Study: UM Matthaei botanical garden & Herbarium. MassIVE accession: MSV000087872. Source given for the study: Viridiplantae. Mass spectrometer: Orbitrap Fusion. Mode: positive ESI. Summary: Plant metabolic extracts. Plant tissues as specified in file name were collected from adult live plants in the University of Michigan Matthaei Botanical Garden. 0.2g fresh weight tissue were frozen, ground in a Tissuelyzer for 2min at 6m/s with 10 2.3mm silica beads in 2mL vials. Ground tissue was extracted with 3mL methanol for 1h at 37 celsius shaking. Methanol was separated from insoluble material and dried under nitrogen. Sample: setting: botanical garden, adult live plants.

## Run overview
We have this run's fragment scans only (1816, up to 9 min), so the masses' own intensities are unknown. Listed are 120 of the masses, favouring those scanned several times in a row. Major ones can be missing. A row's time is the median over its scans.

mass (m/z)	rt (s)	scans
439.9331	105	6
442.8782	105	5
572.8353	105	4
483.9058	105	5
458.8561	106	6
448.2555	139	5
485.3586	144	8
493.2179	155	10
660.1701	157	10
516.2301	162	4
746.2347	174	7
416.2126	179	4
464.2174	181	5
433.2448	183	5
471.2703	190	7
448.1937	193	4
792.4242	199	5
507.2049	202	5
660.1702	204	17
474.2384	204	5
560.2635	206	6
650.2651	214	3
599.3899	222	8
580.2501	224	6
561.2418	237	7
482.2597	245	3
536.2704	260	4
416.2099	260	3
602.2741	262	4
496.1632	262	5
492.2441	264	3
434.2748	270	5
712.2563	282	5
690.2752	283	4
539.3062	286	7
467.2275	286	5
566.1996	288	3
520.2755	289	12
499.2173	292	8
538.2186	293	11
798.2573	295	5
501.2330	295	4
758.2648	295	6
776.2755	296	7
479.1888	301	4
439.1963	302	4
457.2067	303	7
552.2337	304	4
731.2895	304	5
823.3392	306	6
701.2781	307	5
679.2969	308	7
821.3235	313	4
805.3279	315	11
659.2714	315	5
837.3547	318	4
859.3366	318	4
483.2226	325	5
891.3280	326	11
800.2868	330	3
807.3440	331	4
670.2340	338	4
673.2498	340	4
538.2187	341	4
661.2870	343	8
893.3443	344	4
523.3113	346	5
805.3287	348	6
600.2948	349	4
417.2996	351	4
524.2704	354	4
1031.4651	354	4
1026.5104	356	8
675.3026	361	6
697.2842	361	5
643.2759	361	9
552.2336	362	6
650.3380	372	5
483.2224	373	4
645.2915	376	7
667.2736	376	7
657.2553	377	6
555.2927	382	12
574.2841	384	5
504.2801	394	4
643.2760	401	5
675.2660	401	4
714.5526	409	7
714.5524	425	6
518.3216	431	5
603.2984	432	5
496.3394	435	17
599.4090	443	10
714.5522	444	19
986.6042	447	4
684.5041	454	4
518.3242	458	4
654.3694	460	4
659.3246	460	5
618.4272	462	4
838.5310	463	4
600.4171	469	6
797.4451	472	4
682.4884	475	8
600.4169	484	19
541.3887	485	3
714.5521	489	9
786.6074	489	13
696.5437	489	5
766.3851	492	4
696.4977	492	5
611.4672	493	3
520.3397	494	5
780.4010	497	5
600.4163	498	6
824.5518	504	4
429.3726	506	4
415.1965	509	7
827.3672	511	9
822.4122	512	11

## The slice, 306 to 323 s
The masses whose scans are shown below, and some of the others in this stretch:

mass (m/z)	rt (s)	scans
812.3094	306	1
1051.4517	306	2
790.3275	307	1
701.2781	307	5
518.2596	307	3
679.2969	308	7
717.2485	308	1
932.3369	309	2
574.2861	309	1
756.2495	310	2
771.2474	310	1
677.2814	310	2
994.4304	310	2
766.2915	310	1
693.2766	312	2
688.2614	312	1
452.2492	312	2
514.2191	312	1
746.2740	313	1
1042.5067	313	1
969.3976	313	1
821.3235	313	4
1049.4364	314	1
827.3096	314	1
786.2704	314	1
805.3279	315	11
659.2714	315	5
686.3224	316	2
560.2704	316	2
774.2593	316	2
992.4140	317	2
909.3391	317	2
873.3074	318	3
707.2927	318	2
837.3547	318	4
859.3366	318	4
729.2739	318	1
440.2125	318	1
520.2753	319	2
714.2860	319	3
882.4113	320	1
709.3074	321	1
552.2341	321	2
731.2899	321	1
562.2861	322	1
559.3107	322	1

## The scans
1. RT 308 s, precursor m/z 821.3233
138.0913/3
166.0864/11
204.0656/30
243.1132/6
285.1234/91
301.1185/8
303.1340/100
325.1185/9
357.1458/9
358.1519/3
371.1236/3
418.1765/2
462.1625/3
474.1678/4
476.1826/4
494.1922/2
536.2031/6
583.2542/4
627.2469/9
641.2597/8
Likely formula C41H48N4O14 ([M+H]+, ion C41H49N4O14+). Likely class: Tetrapyrroles and derivatives.
Peak assignments:
166.0864 C9H12NO2+
204.0656 C11H10NO3+
243.1132 C14H15N2O2+
285.1234 C16H17N2O3+
301.1185 C16H17N2O4+
303.1340 C16H19N2O4+
325.1185 C18H17N2O4+
357.1458 C19H21N2O5+
536.2031 C28H30N3O8+
627.2469 C34H35N4O8+
Chance of each structure:
COC(=O)C1C(=O)c2c([nH]c(Cc3[nH]c(C=O)c(C)c3CCOC3OC(CO)C(O)C(O)C3O)c2C)C1c1[nH]c(C=C2NC(=O)C(C3CO3)=C2C)c(C)c1CCC(=O)O as [M+H]+ (in silico) (0.10)
Ep-PxB-2, COC(=O)C1C(=O)c2c([nH]c(Cc3[nH]c(C=O)c(C)c3CCOC3OC(CO)C(O)C(O)C3O)c2C)C1c1[nH]c(C=C2NC(=O)C(C(O)CO)=C2C)c(C)c1CCC(=O)O as [M+H-H2O]+ (0.04)
COC(=O)C1C(=O)c2c([nH]c(Cc3[nH]c(C=O)c(C)c3CCOC3OC(CO)C=C(O)C3O)c2C)C1c1[nH]c(C=C2NC(=O)C(C(O)CO)=C2C)c(C)c1CCC(=O)O as [M+H]+ (in silico) (0.03)
other (0.83)

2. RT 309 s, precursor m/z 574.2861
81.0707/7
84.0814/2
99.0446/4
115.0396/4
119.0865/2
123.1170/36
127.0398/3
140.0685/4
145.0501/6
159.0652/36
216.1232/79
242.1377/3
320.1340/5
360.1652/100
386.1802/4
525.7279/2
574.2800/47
Best ion formula, uncertain: C27H44NO12+.
Peak assignments:
81.0707 C6H9+
99.0446 C5H7O2+
123.1170 C9H15+
145.0501 C6H9O4+
159.0652 C7H11O4+
216.1232 C10H18NO4+
320.1340 C13H22NO8+
360.1652 C16H26NO8+
574.2800 C27H44NO12+ precursor

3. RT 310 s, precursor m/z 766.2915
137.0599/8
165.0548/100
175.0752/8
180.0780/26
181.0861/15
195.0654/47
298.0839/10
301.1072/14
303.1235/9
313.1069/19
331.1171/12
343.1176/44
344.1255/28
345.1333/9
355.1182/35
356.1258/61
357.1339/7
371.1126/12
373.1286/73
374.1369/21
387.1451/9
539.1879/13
Likely formula C36H44O17 ([M+NH4]+, ion C36H48NO17+).
Peak assignments:
137.0599 C8H9O2+
165.0548 C9H9O3+
175.0752 C11H11O2+
180.0780 C10H12O3+•
181.0861 C10H13O3+
195.0654 C10H11O4+
298.0839 C17H14O5+•
301.1072 C17H17O5+
303.1235 C17H19O5+
313.1069 C18H17O5+
331.1171 C18H19O6+
343.1176 C19H19O6+
344.1255 C19H20O6+•
345.1333 C19H21O6+
355.1182 C20H19O6+
356.1258 C20H20O6+•
357.1339 C20H21O6+
371.1126 C20H19O7+
373.1286 C20H21O7+
374.1369 C20H22O7+•
387.1451 C21H23O7+

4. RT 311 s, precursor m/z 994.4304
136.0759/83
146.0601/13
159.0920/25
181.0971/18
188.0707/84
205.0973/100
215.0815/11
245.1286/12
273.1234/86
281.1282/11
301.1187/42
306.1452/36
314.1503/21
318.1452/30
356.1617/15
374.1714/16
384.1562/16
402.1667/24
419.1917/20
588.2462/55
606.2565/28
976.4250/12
By mass alone: 159.0920 C10H11N2+, 136.0759 C8H10NO+. Often a marker: 159.0920 (tryptophan immonium), 136.0759 (tyrosine immonium); isomers are possible.

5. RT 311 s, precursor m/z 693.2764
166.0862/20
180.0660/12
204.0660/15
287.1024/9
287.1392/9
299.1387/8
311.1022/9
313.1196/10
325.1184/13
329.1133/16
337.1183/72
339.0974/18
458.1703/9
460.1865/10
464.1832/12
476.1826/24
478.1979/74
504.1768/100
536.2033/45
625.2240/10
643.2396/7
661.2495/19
Likely formula C35H40N4O11 ([M+H]+, ion C35H41N4O11+). Likely class: Tetrapyrroles and derivatives.
Peak assignments:
166.0862 C9H12NO2+
180.0660 C9H10NO3+
204.0660 C11H10NO3+
287.1024 C15H15N2O4+
287.1392 C16H19N2O3+
299.1387 C17H19N2O3+
311.1022 C17H15N2O4+
313.1196 C17H17N2O4+
325.1184 C18H17N2O4+
329.1133 C17H17N2O5+
337.1183 C19H17N2O4+
339.0974 C18H15N2O5+
458.1703 C26H24N3O5+
460.1865 C26H26N3O5+
464.1832 C25H26N3O6+
476.1826 C26H26N3O6+
478.1979 C26H28N3O6+
504.1768 C27H26N3O7+
536.2033 C28H30N3O8+
643.2396 C34H35N4O9+
661.2495 C34H37N4O10+ (loss of CH4O)

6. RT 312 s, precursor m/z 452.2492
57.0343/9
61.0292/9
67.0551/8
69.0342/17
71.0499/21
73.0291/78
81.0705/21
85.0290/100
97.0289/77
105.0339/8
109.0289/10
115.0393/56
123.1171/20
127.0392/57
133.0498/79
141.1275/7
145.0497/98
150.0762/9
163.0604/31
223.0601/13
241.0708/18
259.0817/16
Likely formula C20H34O10 ([M+NH4]+, ion C20H38NO10+).
Peak assignments:
57.0343 C3H5O+
61.0292 C2H5O2+
67.0551 C5H7+
69.0342 C4H5O+
71.0499 C4H7O+
73.0291 C3H5O2+
81.0705 C6H9+
85.0290 C4H5O2+
97.0289 C5H5O2+
105.0339 C7H5O+
109.0289 C6H5O2+
115.0393 C5H7O3+
123.1171 C9H15+
127.0392 C6H7O3+
133.0498 C5H9O4+
141.1275 C9H17O+
145.0497 C6H9O4+
150.0762 C5H12NO4+
163.0604 C6H11O5+
223.0601 C11H11O5+
241.0708 C11H13O6+

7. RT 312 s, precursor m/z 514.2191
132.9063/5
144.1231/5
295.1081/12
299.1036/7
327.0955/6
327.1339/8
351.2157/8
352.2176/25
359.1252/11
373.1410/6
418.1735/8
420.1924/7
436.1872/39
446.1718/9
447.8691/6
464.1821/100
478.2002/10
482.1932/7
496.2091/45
Best ion formula, uncertain: C26H32N3O8+.
Peak assignments:
295.1081 C17H15N2O3+
299.1036 C16H15N2O4+
327.1339 C18H19N2O4+
359.1252 C18H19N2O6+
373.1410 C19H21N2O6+
420.1924 C24H26N3O4+ (loss of C2H6O4)
436.1872 C24H26N3O5+ (loss of C2H6O3)
446.1718 C25H24N3O5+
464.1821 C25H26N3O6+
482.1932 C25H28N3O7+ (loss of CH4O)
496.2091 C26H30N3O7+ (loss of H2O)

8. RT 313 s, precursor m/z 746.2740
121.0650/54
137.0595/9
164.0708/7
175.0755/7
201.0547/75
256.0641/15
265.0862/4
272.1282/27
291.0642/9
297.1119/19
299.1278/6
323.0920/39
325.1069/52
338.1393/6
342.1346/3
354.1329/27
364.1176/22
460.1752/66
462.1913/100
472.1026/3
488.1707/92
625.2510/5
Likely formula C39H43N3O10S ([M+H]+, ion C39H44N3O10S+).
Peak assignments:
121.0650 C8H9O+
137.0595 C8H9O2+
164.0708 C9H10NO2+
175.0755 C11H11O2+
256.0641 C11H14NO4S+
Chance of each structure for C39H43N3O10S [M+H]+:
COc1cc(C(SCC(N)C(=O)O)C2C(=O)N(CCc3ccc(O)cc3)C(c3ccc(O)c(OC)c3)C2C(=O)NCCc2ccc(O)cc2)ccc1O (in silico) (0.07)
COc1cc(C=C(C(=O)NCCc2ccc(O)cc2)C(C(=O)NCCc2ccc(O)cc2)C(SCC(N)C(=O)O)c2ccc(O)c(OC)c2)ccc1O (in silico) (0.05)
other (0.88)

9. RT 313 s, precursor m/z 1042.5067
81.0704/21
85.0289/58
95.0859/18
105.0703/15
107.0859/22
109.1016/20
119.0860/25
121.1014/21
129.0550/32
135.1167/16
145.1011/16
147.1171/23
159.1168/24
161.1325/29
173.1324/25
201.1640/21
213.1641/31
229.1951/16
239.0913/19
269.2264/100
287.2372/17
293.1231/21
Likely formula C47H76O24 ([M+NH4]+, ion C47H80NO24+). Likely class: Prenol lipids.
Peak assignments:
81.0704 C6H9+
85.0289 C4H5O2+
95.0859 C7H11+
105.0703 C8H9+
107.0859 C8H11+
109.1016 C8H13+
119.0860 C9H11+
121.1014 C9H13+
129.0550 C6H9O3+
135.1167 C10H15+
145.1011 C11H13+
147.1171 C11H15+
159.1168 C12H15+
161.1325 C12H17+
173.1324 C13H17+
201.1640 C15H21+
213.1641 C16H21+
229.1951 C17H25+
239.0913 C12H15O5+
269.2264 C20H29+
287.2372 C20H31O+
293.1231 C12H21O8+

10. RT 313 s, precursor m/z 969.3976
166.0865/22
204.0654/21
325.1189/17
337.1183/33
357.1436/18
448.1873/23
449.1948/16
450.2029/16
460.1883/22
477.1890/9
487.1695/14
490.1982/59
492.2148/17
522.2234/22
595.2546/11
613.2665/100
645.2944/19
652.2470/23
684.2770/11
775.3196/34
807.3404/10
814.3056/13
Likely formula C47H60N4O18 ([M+H]+, ion C47H61N4O18+). Likely class: Tetrapyrroles and derivatives.
Peak assignments:
166.0865 C9H12NO2+
204.0654 C11H10NO3+
325.1189 C18H17N2O4+
337.1183 C19H17N2O4+
448.1873 C25H26N3O5+
450.2029 C25H28N3O5+
460.1883 C26H26N3O5+
477.1890 C23H29N2O9+
490.1982 C27H28N3O6+
652.2470 C27H42NO17+
684.2770 C34H42N3O12+

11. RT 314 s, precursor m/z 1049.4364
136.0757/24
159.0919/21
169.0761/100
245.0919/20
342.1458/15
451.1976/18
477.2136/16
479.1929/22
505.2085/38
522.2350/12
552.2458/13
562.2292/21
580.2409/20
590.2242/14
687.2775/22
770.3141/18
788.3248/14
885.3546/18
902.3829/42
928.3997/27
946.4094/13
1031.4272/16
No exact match. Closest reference: Legumenin, CC(C)C1NC(=O)C2NC(=O)C(Cc3ccc(O)cc3)NC(=O)C3CCCN3C(=O)C3CC(Oc4ccc(cc4)CC(NC1=O)C(=O)NC(C(C)O)C(=O)NC(C(=O)O)Cc1cn2c2ccccc12)C(=O)N3 ([M+H]+ 992.4149), shifted by +57.0215 (+C2H3NO). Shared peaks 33, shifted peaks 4. That gives C52H60N10O14 ([M+H]+). The scaffold is a hypothesis.
Peak assignments:
136.0757 C8H10NO+
159.0919 C10H11N2+
169.0761 C11H9N2+
245.0919 C13H13N2O3+
1031.4272 C52H59N10O13+ (loss of H2O)

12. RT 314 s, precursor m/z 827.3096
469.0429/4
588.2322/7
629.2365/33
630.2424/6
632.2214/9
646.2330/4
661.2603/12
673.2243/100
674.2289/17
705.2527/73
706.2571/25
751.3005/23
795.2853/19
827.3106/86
Likely formula C41H48N4O13 ([M+Na]+, ion C41H48N4NaO13+). Likely class: Tetrapyrroles and derivatives. This ion alone may not settle the call.
Peak assignments:
588.2322 C30H35N3NaO8+
632.2214 C31H35N3NaO10+
751.3005 C41H43N4O10+
795.2853 C40H44N4NaO12+ (loss of CH4O)
827.3106 C41H48N4NaO13+ precursor

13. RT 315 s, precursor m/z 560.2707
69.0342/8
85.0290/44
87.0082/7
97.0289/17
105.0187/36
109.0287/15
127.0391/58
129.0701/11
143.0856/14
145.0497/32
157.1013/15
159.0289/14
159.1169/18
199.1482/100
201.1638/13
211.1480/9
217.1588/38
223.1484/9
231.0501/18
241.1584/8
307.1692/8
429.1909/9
Likely formula C26H38O12 ([M+NH4]+, ion C26H42NO12+).
Peak assignments:
69.0342 C4H5O+
85.0290 C4H5O2+
87.0082 C3H3O3+
97.0289 C5H5O2+
105.0187 C3H5O4+
109.0287 C6H5O2+
127.0391 C6H7O3+
129.0701 C10H9+
143.0856 C11H11+
145.0497 C6H9O4+
157.1013 C12H13+
159.0289 C6H7O5+
159.1169 C12H15+
199.1482 C15H19+
201.1638 C15H21+
211.1480 C16H19+
217.1588 C15H21O+
223.1484 C17H19+
231.0501 C9H11O7+
241.1584 C17H21O+
307.1692 C21H23O2+
429.1909 C24H29O7+

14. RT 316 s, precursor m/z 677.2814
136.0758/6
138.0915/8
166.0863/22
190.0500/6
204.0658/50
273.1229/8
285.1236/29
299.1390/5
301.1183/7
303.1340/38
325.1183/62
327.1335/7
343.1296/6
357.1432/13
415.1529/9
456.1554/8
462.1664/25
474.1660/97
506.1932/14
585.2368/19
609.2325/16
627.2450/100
Likely formula C35H40N4O10 ([M+H]+, ion C35H41N4O10+). Likely class: Tetrapyrroles and derivatives.
Peak assignments:
136.0758 C8H10NO+
138.0915 C8H12NO+
166.0863 C9H12NO2+
190.0500 C10H8NO3+
204.0658 C11H10NO3+
273.1229 C15H17N2O3+
285.1236 C16H17N2O3+
299.1390 C17H19N2O3+
301.1183 C16H17N2O4+
303.1340 C16H19N2O4+
325.1183 C18H17N2O4+
327.1335 C18H19N2O4+
343.1296 C18H19N2O5+
357.1432 C16H23NO8+•
456.1554 C26H22N3O5+
462.1664 C25H24N3O6+
474.1660 C26H24N3O6+
506.1932 C27H28N3O7+
609.2325 C31H35N3O10+•
627.2450 C34H35N4O8+

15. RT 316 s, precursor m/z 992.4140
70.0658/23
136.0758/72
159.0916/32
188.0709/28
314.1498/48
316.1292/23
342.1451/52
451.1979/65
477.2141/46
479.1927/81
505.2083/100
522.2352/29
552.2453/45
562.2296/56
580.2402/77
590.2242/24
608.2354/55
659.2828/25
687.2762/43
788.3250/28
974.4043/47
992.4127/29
[M+H]+ of Legumenin (C50H57N9O13); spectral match. CC(C)C1NC(=O)C2NC(=O)C(Cc3ccc(O)cc3)NC(=O)C3CCCN3C(=O)C3CC(Oc4ccc(cc4)CC(NC1=O)C(=O)NC(C(C)O)C(=O)NC(C(=O)O)Cc1cn2c2ccccc12)C(=O)N3.
Peak assignments:
70.0658 C4H8N+ pyrrolinium (proline/pyrrolidine immonium)
136.0758 C8H10NO+ tyrosine immonium
159.0916 C10H11N2+ tryptophan immonium
188.0709 C11H10NO2+
314.1498 C17H20N3O3+
316.1292 C16H18N3O4+
342.1451 C18H20N3O4+
788.3250 C39H46N7O11+
974.4043 C50H56N9O12+ (loss of H2O)
992.4127 C50H58N9O13+ precursor

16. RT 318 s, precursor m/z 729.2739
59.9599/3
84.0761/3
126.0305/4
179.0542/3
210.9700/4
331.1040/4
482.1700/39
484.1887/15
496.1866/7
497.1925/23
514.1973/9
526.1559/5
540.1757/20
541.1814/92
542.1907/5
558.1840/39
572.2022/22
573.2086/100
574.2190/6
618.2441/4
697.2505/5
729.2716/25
Likely formula C36H42N4O11 ([M+Na]+, ion C36H42N4NaO11+). This ion alone may not settle the call.
Peak assignments:
542.1907 C28H29N3NaO7+
558.1840 C28H29N3NaO8+
697.2505 C35H38N4NaO10+ (loss of CH4O)
729.2716 C36H42N4NaO11+ precursor

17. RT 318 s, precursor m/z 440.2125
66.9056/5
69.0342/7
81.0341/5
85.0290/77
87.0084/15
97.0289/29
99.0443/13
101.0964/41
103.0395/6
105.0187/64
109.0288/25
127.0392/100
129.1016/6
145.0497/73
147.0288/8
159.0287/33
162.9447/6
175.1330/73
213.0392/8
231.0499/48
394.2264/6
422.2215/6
Likely formula C18H30O11 ([M+NH4]+, ion C18H34NO11+).
Peak assignments:
69.0342 C4H5O+
81.0341 C5H5O+
85.0290 C4H5O2+
87.0084 C3H3O3+
97.0289 C5H5O2+
99.0443 C5H7O2+
101.0964 C6H13O+
103.0395 C4H7O3+
105.0187 C3H5O4+
109.0288 C6H5O2+
127.0392 C6H7O3+
145.0497 C6H9O4+
147.0288 C5H7O5+
159.0287 C6H7O5+
175.1330 C9H19O3+
213.0392 C9H9O6+
231.0499 C9H11O7+

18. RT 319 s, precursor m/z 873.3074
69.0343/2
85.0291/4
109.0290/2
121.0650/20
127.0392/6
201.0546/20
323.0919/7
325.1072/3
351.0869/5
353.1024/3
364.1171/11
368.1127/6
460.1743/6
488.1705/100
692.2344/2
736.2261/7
By mass alone: 127.0392 C6H7O3+, 121.0650 C8H9O+.

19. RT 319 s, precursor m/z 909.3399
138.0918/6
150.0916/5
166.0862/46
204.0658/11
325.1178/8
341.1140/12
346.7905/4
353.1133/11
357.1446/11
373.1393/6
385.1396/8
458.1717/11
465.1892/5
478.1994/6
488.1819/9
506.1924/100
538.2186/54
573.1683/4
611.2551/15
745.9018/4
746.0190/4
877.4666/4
By mass alone: 150.0916 C9H12NO+, 138.0918 C8H12NO+.

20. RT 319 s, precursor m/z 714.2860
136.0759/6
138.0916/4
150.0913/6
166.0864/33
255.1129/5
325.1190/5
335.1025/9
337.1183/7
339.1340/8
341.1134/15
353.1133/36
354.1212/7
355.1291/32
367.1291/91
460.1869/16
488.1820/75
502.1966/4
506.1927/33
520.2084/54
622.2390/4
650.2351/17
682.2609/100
Likely formula C35H43N3O13 ([M+H]+, ion C35H44N3O13+).
Peak assignments:
136.0759 C8H10NO+
138.0916 C8H12NO+
150.0913 C9H12NO+
166.0864 C9H12NO2+
255.1129 C15H15N2O2+
325.1190 C18H17N2O4+
335.1025 C19H15N2O4+
337.1183 C19H17N2O4+
339.1340 C19H19N2O4+
341.1134 C18H17N2O5+
353.1133 C19H17N2O5+
355.1291 C19H19N2O5+
367.1291 C20H19N2O5+
460.1869 C26H26N3O5+
488.1820 C27H26N3O6+
506.1927 C27H28N3O7+
520.2084 C28H30N3O7+
622.2390 C32H36N3O10+ (loss of C3H8O3)
650.2351 C33H36N3O11+
682.2609 C34H40N3O12+ (loss of CH4O)

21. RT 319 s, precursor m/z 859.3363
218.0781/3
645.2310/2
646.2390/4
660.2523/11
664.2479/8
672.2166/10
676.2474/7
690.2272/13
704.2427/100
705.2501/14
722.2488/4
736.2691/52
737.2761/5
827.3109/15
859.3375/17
Best ion formula, uncertain: C42H52N4NaO14+.
Peak assignments:
660.2523 C33H39N3NaO10+
664.2479 C32H39N3NaO11+
672.2166 C33H35N3NaO11+
676.2474 C33H39N3NaO11+
690.2272 C33H37N3NaO12+
704.2427 C34H39N3NaO12+
736.2691 C35H43N3NaO13+
827.3109 C41H48N4NaO13+ (loss of CH4O)
859.3375 C42H52N4NaO14+ precursor

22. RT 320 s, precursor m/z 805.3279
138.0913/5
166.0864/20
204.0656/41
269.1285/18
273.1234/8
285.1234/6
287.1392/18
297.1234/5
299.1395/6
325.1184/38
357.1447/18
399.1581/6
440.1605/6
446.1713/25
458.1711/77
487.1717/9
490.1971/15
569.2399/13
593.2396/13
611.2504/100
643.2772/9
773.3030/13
Appears at about the same time as scan 12, and together they fit one molecule, C41H48N4O13, as [M+Na]+ there and [M+H]+ here. C41H48N4O13, seen as [M+H]+. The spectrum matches Ep-PxB-5, C=CC1=C(C)C(=Cc2[nH]c(C3c4[nH]c(Cc5[nH]c(C=O)c(C)c5CCOC5OC(CO)C(O)C(O)C5O)c(C)c4C(=O)C3C(=O)OC)c(CCC(=O)O)c2C)NC1=O (MSI level 2). A positional isomer or stereoisomer could give the same spectrum.
Peak assignments:
138.0913 C8H12NO+
166.0864 C9H12NO2+
204.0656 C11H10NO3+
269.1285 C16H17N2O2+
273.1234 C15H17N2O3+
287.1392 C16H19N2O3+
297.1234 C17H17N2O3+
299.1395 C17H19N2O3+
325.1184 C18H17N2O4+
357.1447 C19H21N2O5+
440.1605 C26H22N3O4+
446.1713 C25H24N3O5+
458.1711 C26H24N3O5+
487.1717 C24H27N2O9+
490.1971 C27H28N3O6+
643.2772 C35H39N4O8+
773.3030 C40H45N4O12+ (loss of CH4O)

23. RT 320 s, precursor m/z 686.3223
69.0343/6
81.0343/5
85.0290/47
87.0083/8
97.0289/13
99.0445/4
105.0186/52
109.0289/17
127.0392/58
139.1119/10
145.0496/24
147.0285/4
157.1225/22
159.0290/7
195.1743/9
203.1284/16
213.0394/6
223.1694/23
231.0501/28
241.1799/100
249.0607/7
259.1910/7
By mass alone: 159.0290 C6H7O5+, 157.1225 C9H17O2+, 145.0496 C6H9O4+, 139.1119 C9H15O+, 127.0392 C6H7O3+, 109.0289 C6H5O2+, 105.0186 C3H5O4+, 97.0289 C5H5O2+, 87.0083 C3H3O3+, 85.0290 C4H5O2+.

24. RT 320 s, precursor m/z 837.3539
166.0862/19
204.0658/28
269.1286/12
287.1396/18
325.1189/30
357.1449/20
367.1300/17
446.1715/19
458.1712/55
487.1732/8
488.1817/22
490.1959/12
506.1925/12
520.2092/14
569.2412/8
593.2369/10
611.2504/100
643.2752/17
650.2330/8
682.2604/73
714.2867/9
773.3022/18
Best ion formula, uncertain: C42H53N4O14+.
Peak assignments:
166.0862 C9H12NO2+
204.0658 C11H10NO3+
269.1286 C16H17N2O2+
287.1396 C16H19N2O3+
325.1189 C18H17N2O4+
357.1449 C19H21N2O5+
446.1715 C25H24N3O5+
458.1712 C26H24N3O5+
487.1732 C24H27N2O9+
488.1817 C27H26N3O6+
490.1959 C24H30N2O9+•
506.1925 C27H28N3O7+
520.2092 C28H30N3O7+
569.2412 C32H33N4O6+
682.2604 C34H40N3O12+
714.2867 C35H44N3O13+
773.3022 C40H45N4O12+

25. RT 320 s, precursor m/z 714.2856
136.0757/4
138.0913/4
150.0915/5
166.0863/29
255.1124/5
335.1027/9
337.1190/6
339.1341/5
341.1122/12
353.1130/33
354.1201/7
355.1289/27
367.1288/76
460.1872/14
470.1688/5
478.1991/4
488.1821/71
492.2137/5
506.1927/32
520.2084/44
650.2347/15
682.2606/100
Likely formula C35H43N3O13 ([M+H]+, ion C35H44N3O13+).
Peak assignments:
136.0757 C8H10NO+
150.0915 C9H12NO+
166.0863 C9H12NO2+
255.1124 C15H15N2O2+
335.1027 C19H15N2O4+
337.1190 C19H17N2O4+
339.1341 C19H19N2O4+
341.1122 C15H19NO8+•
353.1130 C19H17N2O5+
354.1201 C16H20NO8+
355.1289 C19H19N2O5+
367.1288 C20H19N2O5+
460.1872 C26H26N3O5+
488.1821 C27H26N3O6+
492.2137 C27H30N3O6+
506.1927 C27H28N3O7+
520.2084 C28H30N3O7+
650.2347 C33H36N3O11+
682.2606 C34H40N3O12+ (loss of CH4O)

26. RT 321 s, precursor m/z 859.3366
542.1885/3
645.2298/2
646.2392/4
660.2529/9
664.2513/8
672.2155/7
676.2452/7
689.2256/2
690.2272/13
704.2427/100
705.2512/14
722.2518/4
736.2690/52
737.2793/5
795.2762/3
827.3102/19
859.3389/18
Best ion formula, uncertain: C42H52N4NaO14+.
Peak assignments:
660.2529 C33H39N3NaO10+
672.2155 C33H35N3NaO11+
690.2272 C33H37N3NaO12+
704.2427 C34H39N3NaO12+
736.2690 C35H43N3NaO13+
827.3102 C41H48N4NaO13+ (loss of CH4O)
859.3389 C42H52N4NaO14+ precursor

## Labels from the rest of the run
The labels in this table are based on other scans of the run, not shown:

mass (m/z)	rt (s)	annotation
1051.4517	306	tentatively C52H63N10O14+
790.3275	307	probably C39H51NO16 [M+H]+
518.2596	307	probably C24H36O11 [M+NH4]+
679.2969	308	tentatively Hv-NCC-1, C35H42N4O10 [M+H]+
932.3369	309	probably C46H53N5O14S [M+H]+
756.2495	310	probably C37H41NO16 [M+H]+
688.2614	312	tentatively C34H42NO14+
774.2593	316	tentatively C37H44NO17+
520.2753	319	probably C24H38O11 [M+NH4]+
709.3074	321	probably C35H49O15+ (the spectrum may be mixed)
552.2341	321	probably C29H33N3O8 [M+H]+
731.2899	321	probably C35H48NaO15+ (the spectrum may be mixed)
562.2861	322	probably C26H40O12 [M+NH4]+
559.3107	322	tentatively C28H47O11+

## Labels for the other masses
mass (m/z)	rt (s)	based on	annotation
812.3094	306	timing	probably [M+Na]+ of the molecule that gives 790.3275 (C39H51NO16)
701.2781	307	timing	probably [M+Na]+ of the molecule that gives 679.2969 (tentatively Hv-NCC-1)
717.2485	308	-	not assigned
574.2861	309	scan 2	tentatively C27H44NO12+
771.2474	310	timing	probably [M+Na]+ of the molecule that gives 766.2915 (C36H44O17)
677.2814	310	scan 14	probably C35H40N4O10 [M+H]+
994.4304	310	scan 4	not assigned
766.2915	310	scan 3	probably C36H44O17 [M+NH4]+
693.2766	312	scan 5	probably C35H40N4O11 [M+H]+
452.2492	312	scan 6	probably C20H34O10 [M+NH4]+
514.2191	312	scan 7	tentatively C26H32N3O8+
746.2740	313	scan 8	probably C39H43N3O10S [M+H]+
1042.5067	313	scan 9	probably C47H76O24 [M+NH4]+
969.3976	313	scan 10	probably C47H60N4O18 [M+H]+
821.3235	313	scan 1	probably C41H48N4O14 [M+H]+
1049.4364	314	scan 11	probably C52H60N10O14 [M+H]+
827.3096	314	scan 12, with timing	probably [M+Na]+ of the molecule that gives 805.3279 (putatively Ep-PxB-5 or an isomer)
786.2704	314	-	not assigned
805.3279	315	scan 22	putatively Ep-PxB-5 or an isomer, C41H48N4O13 [M+H]+
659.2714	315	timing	probably [M+H-H2O]+ of the molecule that gives 677.2814 (C35H40N4O10)
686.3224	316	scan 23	not assigned
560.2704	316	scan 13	probably C26H38O12 [M+NH4]+
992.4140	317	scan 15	putatively Legumenin, C50H57N9O13 [M+H]+
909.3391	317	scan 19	not assigned
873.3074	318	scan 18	not assigned
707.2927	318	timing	probably [M+H]+ of the molecule that gives 729.2739 (C36H42N4O11)
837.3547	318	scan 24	tentatively C42H53N4O14+
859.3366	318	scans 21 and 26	tentatively C42H52N4NaO14+
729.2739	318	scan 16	probably C36H42N4O11 [M+Na]+
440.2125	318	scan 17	probably C18H30O11 [M+NH4]+
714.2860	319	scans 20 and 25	probably C35H43N3O13 [M+H]+
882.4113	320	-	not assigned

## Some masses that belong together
- At 307 s, 2 masses probably come from one molecule, C39H51NO16: 790.3275 [M+H]+ and 812.3094 [M+Na]+.
- At 308 s, 2 masses probably come from one molecule, tentatively Hv-NCC-1 (C35H42N4O10): 679.2969 [M+H]+ and 701.2781 [M+Na]+.
- At 310 s, 2 masses probably come from one molecule, C35H40N4O10: 677.2814 [M+H]+ and 659.2714 [M+H-H2O]+.
- At 310 s, 2 masses probably come from one molecule, C36H44O17: 766.2915 [M+NH4]+ and 771.2474 [M+Na]+.
- At 315 s, 2 masses probably come from one molecule, putatively Ep-PxB-5 or an isomer (C41H48N4O13): 805.3279 [M+H]+ and 827.3096 [M+Na]+.
- At 318 s, 2 masses probably come from one molecule, C36H42N4O11: 729.2739 [M+Na]+ and 707.2927 [M+H]+.